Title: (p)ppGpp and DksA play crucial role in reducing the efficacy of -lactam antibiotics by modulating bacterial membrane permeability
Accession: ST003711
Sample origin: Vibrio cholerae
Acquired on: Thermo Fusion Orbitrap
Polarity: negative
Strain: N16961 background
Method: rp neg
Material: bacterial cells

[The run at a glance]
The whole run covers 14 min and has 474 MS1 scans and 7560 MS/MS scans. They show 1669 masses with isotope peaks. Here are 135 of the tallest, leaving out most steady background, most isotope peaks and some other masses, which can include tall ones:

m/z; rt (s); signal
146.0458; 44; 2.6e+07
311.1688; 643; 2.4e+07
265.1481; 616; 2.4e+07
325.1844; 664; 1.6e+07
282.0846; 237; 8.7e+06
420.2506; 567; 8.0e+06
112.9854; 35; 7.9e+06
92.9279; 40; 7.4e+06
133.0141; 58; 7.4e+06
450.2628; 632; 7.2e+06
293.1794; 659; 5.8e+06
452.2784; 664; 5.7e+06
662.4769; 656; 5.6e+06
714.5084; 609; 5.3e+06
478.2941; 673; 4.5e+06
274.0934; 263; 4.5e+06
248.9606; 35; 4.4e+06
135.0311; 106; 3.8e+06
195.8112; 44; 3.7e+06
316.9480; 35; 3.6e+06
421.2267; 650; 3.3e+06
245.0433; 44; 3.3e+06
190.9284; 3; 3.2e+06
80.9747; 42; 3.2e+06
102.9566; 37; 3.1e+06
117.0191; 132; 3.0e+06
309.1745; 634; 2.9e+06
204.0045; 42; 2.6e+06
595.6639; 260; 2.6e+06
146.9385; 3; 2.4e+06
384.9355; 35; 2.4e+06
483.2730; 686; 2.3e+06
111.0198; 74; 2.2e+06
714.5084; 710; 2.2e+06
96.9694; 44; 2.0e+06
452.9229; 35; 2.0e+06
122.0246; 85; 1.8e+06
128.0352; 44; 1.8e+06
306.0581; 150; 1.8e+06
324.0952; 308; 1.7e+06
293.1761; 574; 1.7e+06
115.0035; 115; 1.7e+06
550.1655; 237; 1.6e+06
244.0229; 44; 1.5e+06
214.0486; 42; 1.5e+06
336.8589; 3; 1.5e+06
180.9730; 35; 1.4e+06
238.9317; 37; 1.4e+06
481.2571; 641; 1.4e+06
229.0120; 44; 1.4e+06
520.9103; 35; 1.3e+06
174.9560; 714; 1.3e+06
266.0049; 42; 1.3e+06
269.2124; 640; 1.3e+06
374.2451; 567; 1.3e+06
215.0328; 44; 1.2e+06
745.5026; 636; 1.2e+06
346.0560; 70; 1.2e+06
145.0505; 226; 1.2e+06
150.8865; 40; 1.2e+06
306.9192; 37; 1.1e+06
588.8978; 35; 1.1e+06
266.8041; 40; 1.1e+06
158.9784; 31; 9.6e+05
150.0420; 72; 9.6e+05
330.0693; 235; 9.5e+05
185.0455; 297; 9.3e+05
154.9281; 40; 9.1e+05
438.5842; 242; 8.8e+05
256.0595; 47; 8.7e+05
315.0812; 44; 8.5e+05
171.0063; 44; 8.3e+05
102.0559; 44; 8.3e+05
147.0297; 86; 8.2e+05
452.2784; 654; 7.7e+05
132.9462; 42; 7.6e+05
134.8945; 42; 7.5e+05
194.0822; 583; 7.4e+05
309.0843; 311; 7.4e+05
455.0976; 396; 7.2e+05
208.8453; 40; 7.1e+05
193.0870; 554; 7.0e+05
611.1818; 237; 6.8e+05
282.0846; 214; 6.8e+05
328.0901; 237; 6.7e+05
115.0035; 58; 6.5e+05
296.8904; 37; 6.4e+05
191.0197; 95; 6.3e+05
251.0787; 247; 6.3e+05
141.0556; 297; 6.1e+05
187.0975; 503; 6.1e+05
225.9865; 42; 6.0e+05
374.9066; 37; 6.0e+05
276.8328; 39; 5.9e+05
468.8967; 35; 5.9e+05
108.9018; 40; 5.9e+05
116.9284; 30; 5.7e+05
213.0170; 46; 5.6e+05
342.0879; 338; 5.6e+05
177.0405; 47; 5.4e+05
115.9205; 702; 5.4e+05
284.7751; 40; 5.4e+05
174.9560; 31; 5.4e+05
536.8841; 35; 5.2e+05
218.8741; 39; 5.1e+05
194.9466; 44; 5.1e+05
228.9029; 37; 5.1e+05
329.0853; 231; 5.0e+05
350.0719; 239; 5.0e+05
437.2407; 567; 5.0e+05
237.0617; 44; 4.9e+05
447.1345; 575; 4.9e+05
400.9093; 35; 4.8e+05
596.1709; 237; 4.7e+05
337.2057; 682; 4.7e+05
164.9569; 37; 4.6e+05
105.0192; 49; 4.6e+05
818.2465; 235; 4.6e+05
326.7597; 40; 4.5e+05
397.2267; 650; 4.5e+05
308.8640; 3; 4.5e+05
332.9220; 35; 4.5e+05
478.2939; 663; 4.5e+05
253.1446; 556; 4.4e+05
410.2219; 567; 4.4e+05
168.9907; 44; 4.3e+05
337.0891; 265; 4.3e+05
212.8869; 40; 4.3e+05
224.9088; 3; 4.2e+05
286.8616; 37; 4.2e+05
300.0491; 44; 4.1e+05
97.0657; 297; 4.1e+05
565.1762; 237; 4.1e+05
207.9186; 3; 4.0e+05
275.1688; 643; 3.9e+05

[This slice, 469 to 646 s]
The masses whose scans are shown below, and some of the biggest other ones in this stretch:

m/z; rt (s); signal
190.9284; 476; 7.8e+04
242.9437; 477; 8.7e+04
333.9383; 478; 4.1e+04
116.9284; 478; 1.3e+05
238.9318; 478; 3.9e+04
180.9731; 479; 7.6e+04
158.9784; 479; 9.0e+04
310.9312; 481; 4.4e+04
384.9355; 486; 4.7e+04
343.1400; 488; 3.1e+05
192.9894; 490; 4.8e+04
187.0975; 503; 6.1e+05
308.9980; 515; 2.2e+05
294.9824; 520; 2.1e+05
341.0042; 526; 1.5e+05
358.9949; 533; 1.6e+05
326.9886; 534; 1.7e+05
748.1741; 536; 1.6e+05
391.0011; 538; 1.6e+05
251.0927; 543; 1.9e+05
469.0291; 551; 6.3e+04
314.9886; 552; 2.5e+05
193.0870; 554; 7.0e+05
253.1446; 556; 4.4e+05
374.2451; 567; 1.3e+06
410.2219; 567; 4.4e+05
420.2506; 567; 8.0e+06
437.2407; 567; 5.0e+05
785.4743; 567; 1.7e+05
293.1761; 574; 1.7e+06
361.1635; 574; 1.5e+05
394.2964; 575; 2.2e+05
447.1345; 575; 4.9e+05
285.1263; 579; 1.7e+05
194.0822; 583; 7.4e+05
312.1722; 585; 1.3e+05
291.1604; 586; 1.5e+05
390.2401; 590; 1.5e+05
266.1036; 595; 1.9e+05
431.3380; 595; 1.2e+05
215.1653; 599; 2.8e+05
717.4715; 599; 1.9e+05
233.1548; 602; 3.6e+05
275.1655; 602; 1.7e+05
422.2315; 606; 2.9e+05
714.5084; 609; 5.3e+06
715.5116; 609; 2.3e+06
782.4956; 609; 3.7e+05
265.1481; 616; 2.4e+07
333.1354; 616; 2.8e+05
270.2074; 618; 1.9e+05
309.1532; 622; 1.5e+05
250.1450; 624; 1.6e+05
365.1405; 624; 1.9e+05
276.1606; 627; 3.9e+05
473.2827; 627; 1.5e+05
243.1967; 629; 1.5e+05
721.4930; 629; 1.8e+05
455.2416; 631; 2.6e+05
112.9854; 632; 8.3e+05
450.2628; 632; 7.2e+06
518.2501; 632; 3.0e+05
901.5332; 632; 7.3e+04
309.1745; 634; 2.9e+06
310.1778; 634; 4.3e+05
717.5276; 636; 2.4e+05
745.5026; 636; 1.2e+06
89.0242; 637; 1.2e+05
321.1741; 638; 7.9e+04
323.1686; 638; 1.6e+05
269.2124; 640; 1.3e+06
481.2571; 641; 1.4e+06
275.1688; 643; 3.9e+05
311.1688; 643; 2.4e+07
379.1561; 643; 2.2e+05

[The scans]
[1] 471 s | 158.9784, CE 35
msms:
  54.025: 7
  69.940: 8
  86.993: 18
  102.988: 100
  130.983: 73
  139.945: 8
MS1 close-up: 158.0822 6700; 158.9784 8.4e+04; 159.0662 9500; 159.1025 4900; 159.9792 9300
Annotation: Probably not a sample metabolite as such: magnesium adduct ion, MgC3H3O6-.

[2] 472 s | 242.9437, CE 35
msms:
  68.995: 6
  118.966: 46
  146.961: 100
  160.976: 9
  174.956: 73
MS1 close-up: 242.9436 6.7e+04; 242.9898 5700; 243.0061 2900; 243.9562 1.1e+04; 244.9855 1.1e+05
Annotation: Reads as inorganic or metal-containing ion. This scan alone may not settle the call.

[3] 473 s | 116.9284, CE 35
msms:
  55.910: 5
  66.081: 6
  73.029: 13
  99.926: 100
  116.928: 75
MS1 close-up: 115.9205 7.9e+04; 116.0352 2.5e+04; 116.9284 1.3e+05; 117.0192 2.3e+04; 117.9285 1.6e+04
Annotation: Reads as inorganic or metal-containing ion.

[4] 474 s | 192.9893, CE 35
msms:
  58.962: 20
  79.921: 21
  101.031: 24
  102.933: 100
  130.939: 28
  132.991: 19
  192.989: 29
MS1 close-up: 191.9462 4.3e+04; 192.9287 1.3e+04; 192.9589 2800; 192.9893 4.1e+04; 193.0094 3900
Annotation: Reads as inorganic or metal-containing ion.

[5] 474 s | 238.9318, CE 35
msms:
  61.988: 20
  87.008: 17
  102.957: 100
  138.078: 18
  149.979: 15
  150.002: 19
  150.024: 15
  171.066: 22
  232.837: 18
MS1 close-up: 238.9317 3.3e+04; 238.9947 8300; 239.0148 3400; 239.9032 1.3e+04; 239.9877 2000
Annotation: Reads as inorganic or metal-containing ion. This scan alone may not settle the call.

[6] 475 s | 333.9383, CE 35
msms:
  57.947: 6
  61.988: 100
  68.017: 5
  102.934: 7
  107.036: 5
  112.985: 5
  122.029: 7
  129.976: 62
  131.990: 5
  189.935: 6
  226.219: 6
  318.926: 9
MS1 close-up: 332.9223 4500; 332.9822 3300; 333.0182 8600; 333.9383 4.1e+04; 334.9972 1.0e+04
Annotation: Probably not a sample metabolite as such: salt cluster ion, C4H4NO11Na4-.

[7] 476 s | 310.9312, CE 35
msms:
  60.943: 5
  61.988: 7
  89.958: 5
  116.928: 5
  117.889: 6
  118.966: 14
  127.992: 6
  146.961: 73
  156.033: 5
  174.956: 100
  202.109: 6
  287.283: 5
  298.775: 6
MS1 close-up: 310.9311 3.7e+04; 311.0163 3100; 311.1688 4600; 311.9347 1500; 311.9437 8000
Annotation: Reads as inorganic or metal-containing ion.

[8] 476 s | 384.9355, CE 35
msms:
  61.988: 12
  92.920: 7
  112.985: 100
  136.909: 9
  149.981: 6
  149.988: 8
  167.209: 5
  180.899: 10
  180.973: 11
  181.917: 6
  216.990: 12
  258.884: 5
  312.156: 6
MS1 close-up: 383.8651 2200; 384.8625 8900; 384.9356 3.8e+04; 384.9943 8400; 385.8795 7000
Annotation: Probably not a sample metabolite as such: salt cluster ion, C6O6F9Na2-.

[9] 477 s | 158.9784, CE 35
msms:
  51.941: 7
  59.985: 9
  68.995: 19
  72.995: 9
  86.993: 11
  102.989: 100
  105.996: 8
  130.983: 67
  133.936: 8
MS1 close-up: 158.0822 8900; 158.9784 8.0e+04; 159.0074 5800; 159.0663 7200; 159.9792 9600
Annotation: Probably not a sample metabolite as such: magnesium adduct ion, MgC3H3O6-.

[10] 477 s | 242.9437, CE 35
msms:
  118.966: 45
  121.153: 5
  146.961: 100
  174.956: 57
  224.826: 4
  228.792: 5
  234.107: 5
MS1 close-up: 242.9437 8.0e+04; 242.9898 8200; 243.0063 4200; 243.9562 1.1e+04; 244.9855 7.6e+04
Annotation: Reads as inorganic or metal-containing ion. This scan alone may not settle the call.

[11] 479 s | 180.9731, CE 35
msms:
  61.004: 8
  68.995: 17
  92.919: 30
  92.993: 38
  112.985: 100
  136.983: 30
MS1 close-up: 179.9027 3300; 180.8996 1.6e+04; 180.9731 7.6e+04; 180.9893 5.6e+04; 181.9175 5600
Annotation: Likely Trifluoroacetic acid, O=C(O)C(F)(F)F (C2HF3O2, [M-H+HCOONa]-). Likely class: Carboxylic acids and derivatives. Another ion of the same compound would help confirm this. The spectrum may be mixed.
Assigned peaks: 136.983: C2HF3NaO2-; 112.985: C2F3O2-; 68.995: CF3-

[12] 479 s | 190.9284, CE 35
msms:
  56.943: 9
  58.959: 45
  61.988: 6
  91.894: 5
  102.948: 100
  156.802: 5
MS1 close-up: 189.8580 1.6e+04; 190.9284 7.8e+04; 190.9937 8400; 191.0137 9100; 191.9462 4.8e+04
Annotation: Reads as inorganic or metal-containing ion.

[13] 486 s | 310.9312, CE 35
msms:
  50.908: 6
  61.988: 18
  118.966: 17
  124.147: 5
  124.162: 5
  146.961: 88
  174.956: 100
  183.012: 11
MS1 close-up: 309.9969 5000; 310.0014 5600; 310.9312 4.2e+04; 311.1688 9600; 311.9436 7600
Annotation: Reads as inorganic or metal-containing ion.

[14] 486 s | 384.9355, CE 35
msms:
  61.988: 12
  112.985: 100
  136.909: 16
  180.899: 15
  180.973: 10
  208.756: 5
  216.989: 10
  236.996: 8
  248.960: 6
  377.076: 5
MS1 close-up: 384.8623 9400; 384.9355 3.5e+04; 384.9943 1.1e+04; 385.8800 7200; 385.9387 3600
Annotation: Reads as inorganic or metal-containing ion.

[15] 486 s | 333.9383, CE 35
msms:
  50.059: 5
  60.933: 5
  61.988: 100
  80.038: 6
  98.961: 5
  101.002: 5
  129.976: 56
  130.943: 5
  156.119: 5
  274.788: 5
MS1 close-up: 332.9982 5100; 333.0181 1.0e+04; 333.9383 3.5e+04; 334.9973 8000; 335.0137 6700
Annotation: Probably not a sample metabolite as such: salt cluster ion, C4NO7F6Na2-.

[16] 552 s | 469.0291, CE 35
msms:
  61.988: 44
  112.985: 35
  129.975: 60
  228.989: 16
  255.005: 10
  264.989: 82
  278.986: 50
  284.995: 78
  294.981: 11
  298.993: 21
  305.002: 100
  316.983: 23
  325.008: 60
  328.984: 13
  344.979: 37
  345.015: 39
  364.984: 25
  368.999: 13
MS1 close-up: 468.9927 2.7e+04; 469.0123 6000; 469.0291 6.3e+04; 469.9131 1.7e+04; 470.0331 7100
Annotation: No annotation.

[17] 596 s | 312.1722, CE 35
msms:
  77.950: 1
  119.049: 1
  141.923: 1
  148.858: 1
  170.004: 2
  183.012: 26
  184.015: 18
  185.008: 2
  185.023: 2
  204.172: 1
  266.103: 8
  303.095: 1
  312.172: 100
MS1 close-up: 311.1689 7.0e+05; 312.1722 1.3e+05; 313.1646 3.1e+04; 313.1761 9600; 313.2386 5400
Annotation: C17H27O3S-; most likely C17H28O3S as [M-H]-. No structure assigned. Likely class: Benzene and substituted derivatives. What was isolated is the M+1 isotope of that ion.

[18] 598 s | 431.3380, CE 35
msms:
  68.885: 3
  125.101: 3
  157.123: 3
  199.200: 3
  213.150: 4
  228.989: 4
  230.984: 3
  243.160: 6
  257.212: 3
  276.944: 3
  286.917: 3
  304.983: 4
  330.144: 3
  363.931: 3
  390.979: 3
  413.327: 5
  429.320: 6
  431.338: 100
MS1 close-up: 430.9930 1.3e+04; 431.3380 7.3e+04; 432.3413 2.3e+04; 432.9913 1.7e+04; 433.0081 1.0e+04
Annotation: Tentative composition C24H47O6-.

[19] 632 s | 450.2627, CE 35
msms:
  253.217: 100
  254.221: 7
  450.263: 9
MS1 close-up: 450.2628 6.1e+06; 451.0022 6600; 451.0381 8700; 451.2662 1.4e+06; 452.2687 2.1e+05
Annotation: [M-H]- of LPE 16:1, C21H42NO7P (rule-based lipid annotation). The chain is known only by its carbons and double bonds.
Assigned peaks: 450.263: C21H41NO7P- (precursor); 253.217: C16H29O2-

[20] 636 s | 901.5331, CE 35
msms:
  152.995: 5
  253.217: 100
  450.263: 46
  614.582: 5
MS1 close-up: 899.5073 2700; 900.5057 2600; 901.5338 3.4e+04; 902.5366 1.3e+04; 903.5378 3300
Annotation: Elutes with scan 19, and the two masses fit one molecule, C21H42NO7P, as [M-H]- there and [2M-H]- here. So this ion is probably C42H83N2O14P2-.
Assigned peaks: 450.263: C21H41NO7P-; 253.217: C16H29O2-; 152.995: C3H6O5P-

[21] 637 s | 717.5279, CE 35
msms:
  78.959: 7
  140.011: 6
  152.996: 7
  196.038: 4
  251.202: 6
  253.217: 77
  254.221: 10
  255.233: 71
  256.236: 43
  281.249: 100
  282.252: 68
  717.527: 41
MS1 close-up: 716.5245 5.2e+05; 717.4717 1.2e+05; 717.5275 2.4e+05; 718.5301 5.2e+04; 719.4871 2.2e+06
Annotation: A weak lead: PE 34:1, C39H76NO8P, [M-H]-. What was isolated is the M+1 isotope of that ion.

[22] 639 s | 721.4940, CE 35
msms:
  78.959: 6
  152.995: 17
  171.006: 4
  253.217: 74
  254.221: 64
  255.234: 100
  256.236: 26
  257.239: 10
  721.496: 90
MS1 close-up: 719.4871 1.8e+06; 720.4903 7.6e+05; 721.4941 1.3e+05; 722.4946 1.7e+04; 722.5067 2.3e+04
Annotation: Ion formula C38H72O10P-; adduct and structure open. What was isolated is the M+2 isotope of that ion.

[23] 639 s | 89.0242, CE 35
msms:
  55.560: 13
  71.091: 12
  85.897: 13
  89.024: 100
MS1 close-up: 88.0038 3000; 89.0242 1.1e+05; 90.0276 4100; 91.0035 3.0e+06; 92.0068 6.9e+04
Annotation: Ion formula C3H5O3-; adduct and structure open. Possibly formed in the source.

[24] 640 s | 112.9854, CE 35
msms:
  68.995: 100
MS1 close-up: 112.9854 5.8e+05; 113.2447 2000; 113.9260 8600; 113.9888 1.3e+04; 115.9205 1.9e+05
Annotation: Likely Trifluoroacetic acid, O=C(O)C(F)(F)F (C2HF3O2, [M-H]-). Likely class: Carboxylic acids and derivatives. This scan alone may not settle the call.
Possible structures for C2HF3O2 [M-H]- (probability): Trifluoroacetic acid, O=C(O)C(F)(F)F 77%; none of these 23%
Assigned peaks: 68.995: CF3-

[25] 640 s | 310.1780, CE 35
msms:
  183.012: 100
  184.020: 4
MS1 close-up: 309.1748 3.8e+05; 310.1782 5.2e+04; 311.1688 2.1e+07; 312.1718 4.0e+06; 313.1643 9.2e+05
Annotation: Tentative composition C14H29O5S-. What was isolated is the M+1 isotope of that ion.

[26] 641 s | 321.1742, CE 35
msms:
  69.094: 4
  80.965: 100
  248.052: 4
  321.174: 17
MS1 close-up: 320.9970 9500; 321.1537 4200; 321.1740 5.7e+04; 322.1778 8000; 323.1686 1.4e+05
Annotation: Tentative composition C15H29O5S-.
Assigned peaks: 321.174: C15H29O5S- (precursor); 80.965: HO3S-

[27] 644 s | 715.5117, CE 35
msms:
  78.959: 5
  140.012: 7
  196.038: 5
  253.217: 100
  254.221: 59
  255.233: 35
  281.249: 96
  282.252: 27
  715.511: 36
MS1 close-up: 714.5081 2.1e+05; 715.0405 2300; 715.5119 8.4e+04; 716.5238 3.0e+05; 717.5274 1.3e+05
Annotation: Lipid PE 34:2 (C39H74NO8P, [M-H]-); chains and positions are not fixed. What was isolated is the M+1 isotope of that ion.

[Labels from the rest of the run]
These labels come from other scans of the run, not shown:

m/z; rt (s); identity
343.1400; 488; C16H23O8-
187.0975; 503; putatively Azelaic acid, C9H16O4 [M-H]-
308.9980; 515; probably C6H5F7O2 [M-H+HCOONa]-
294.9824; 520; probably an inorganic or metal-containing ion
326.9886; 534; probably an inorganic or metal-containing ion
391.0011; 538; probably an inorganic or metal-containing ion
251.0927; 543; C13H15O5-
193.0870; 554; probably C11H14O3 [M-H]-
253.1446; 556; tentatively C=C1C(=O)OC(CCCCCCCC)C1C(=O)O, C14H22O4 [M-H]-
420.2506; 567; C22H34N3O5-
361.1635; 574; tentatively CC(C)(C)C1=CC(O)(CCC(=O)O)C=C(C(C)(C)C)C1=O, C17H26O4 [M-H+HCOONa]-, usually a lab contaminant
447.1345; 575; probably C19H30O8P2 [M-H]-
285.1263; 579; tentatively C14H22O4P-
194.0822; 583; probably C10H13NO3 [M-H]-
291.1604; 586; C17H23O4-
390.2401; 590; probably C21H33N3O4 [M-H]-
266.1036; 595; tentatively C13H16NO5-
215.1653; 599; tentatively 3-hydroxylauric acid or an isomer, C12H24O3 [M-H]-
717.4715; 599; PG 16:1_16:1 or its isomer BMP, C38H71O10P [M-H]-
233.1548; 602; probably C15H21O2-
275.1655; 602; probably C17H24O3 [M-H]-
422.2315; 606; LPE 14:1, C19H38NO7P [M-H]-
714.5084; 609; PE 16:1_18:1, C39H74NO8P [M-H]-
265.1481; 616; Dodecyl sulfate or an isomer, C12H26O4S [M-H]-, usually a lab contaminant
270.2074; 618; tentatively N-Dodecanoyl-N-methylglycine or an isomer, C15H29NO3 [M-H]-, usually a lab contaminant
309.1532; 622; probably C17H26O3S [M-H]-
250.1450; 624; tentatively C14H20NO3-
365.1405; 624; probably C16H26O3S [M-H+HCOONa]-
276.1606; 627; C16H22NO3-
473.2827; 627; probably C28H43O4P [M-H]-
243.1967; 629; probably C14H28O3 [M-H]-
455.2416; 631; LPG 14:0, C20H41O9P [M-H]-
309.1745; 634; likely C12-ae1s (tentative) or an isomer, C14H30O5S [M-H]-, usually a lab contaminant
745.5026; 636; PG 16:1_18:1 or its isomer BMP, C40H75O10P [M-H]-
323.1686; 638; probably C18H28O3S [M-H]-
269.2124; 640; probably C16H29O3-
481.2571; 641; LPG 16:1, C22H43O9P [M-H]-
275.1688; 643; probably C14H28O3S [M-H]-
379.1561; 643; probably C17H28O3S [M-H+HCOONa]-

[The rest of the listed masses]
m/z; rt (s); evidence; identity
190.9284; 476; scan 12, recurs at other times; probably an inorganic or metal-containing ion (perhaps background, or a peak's tail)
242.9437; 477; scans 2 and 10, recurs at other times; probably an inorganic or metal-containing ion (perhaps background, or a peak's tail)
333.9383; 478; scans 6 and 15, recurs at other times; probably a salt cluster ion (perhaps background, or a peak's tail)
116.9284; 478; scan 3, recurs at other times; probably an inorganic or metal-containing ion (perhaps background, or a peak's tail)
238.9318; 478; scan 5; probably an inorganic or metal-containing ion
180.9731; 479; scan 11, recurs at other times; likely Trifluoroacetic acid, C2HF3O2 [M-H+HCOONa]- (the spectrum may be mixed), usually a lab contaminant (perhaps background, or a peak's tail)
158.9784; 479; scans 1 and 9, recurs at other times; probably a magnesium adduct ion (perhaps background, or a peak's tail)
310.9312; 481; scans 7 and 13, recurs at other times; probably an inorganic or metal-containing ion (perhaps background, or a peak's tail)
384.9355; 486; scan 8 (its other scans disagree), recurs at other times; probably a salt cluster ion (perhaps background, or a peak's tail)
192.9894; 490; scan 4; probably an inorganic or metal-containing ion
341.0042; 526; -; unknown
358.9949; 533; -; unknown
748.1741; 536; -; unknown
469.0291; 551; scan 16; unknown
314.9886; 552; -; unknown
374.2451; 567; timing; probably [M-H]- of the molecule that gives 420.2506 (C21H33N3O3)
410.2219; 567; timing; probably [M+Cl]- of the molecule that gives 420.2506 (C21H33N3O3)
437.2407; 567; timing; probably [M+NO3]- of the molecule that gives 420.2506 (C21H33N3O3)
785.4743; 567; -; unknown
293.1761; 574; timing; probably [M-H]- of the molecule that gives 361.1635 (tentatively CC(C)(C)C1=CC(O)(CCC(=O)O)C=C(C(C)(C)C)C1=O), usually a lab contaminant
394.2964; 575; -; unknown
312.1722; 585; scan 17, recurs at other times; perhaps an isotope peak of C17H27O3S- (perhaps background, or a peak's tail)
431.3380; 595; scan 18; tentatively C24H47O6-
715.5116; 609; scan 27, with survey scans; probably an isotope peak of 714.5084
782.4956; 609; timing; probably [M-H+HCOONa]- of the molecule that gives 714.5084 (PE 16:1_18:1)
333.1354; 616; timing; probably [M-H+HCOONa]- of the molecule that gives 265.1481 (Dodecyl sulfate or an isomer), usually a lab contaminant
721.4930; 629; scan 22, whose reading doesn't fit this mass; unknown
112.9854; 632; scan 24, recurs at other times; likely Trifluoroacetic acid, C2HF3O2 [M-H]-, usually a lab contaminant (perhaps background, or a peak's tail)
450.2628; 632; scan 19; LPE 16:1, C21H42NO7P [M-H]-
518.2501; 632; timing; probably [M-H+HCOONa]- of the molecule that gives 450.2628 (LPE 16:1)
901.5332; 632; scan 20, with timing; probably [2M-H]- of the molecule that gives 450.2628 (LPE 16:1)
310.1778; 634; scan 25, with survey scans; probably an isotope peak of 309.1745
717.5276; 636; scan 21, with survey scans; probably an isotope peak of 716.5239
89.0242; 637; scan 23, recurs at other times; probably C3H5O3- (perhaps background, or a peak's tail)
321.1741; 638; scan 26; tentatively C15H29O5S-
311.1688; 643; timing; probably [M-H]- of the molecule that gives 379.1561 (C17H28O3S)

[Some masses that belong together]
- At 567 s, 4 masses probably come from one molecule, C21H33N3O3: 420.2506 [M+HCOO]-, 374.2451 [M-H]-, 410.2219 [M+Cl]- and 437.2407 [M+NO3]-.
- At 574 s, 2 masses probably come from one molecule, tentatively CC(C)(C)C1=CC(O)(CCC(=O)O)C=C(C(C)(C)C)C1=O (C17H26O4), usually a lab contaminant: 361.1635 [M-H+HCOONa]- and 293.1761 [M-H]-.
- At 609 s, 2 masses probably come from one molecule, PE 16:1_18:1 (C39H74NO8P): 714.5084 [M-H]- and 782.4956 [M-H+HCOONa]-.
- At 616 s, 2 masses probably come from one molecule, Dodecyl sulfate or an isomer (C12H26O4S), usually a lab contaminant: 265.1481 [M-H]- and 333.1354 [M-H+HCOONa]-.
- At 632 s, 3 masses probably come from one molecule, LPE 16:1 (C21H42NO7P): 450.2628 [M-H]-, 518.2501 [M-H+HCOONa]- and 901.5332 [2M-H]-.
- At 643 s, 2 masses probably come from one molecule, C17H28O3S: 379.1561 [M-H+HCOONa]- and 311.1688 [M-H]-.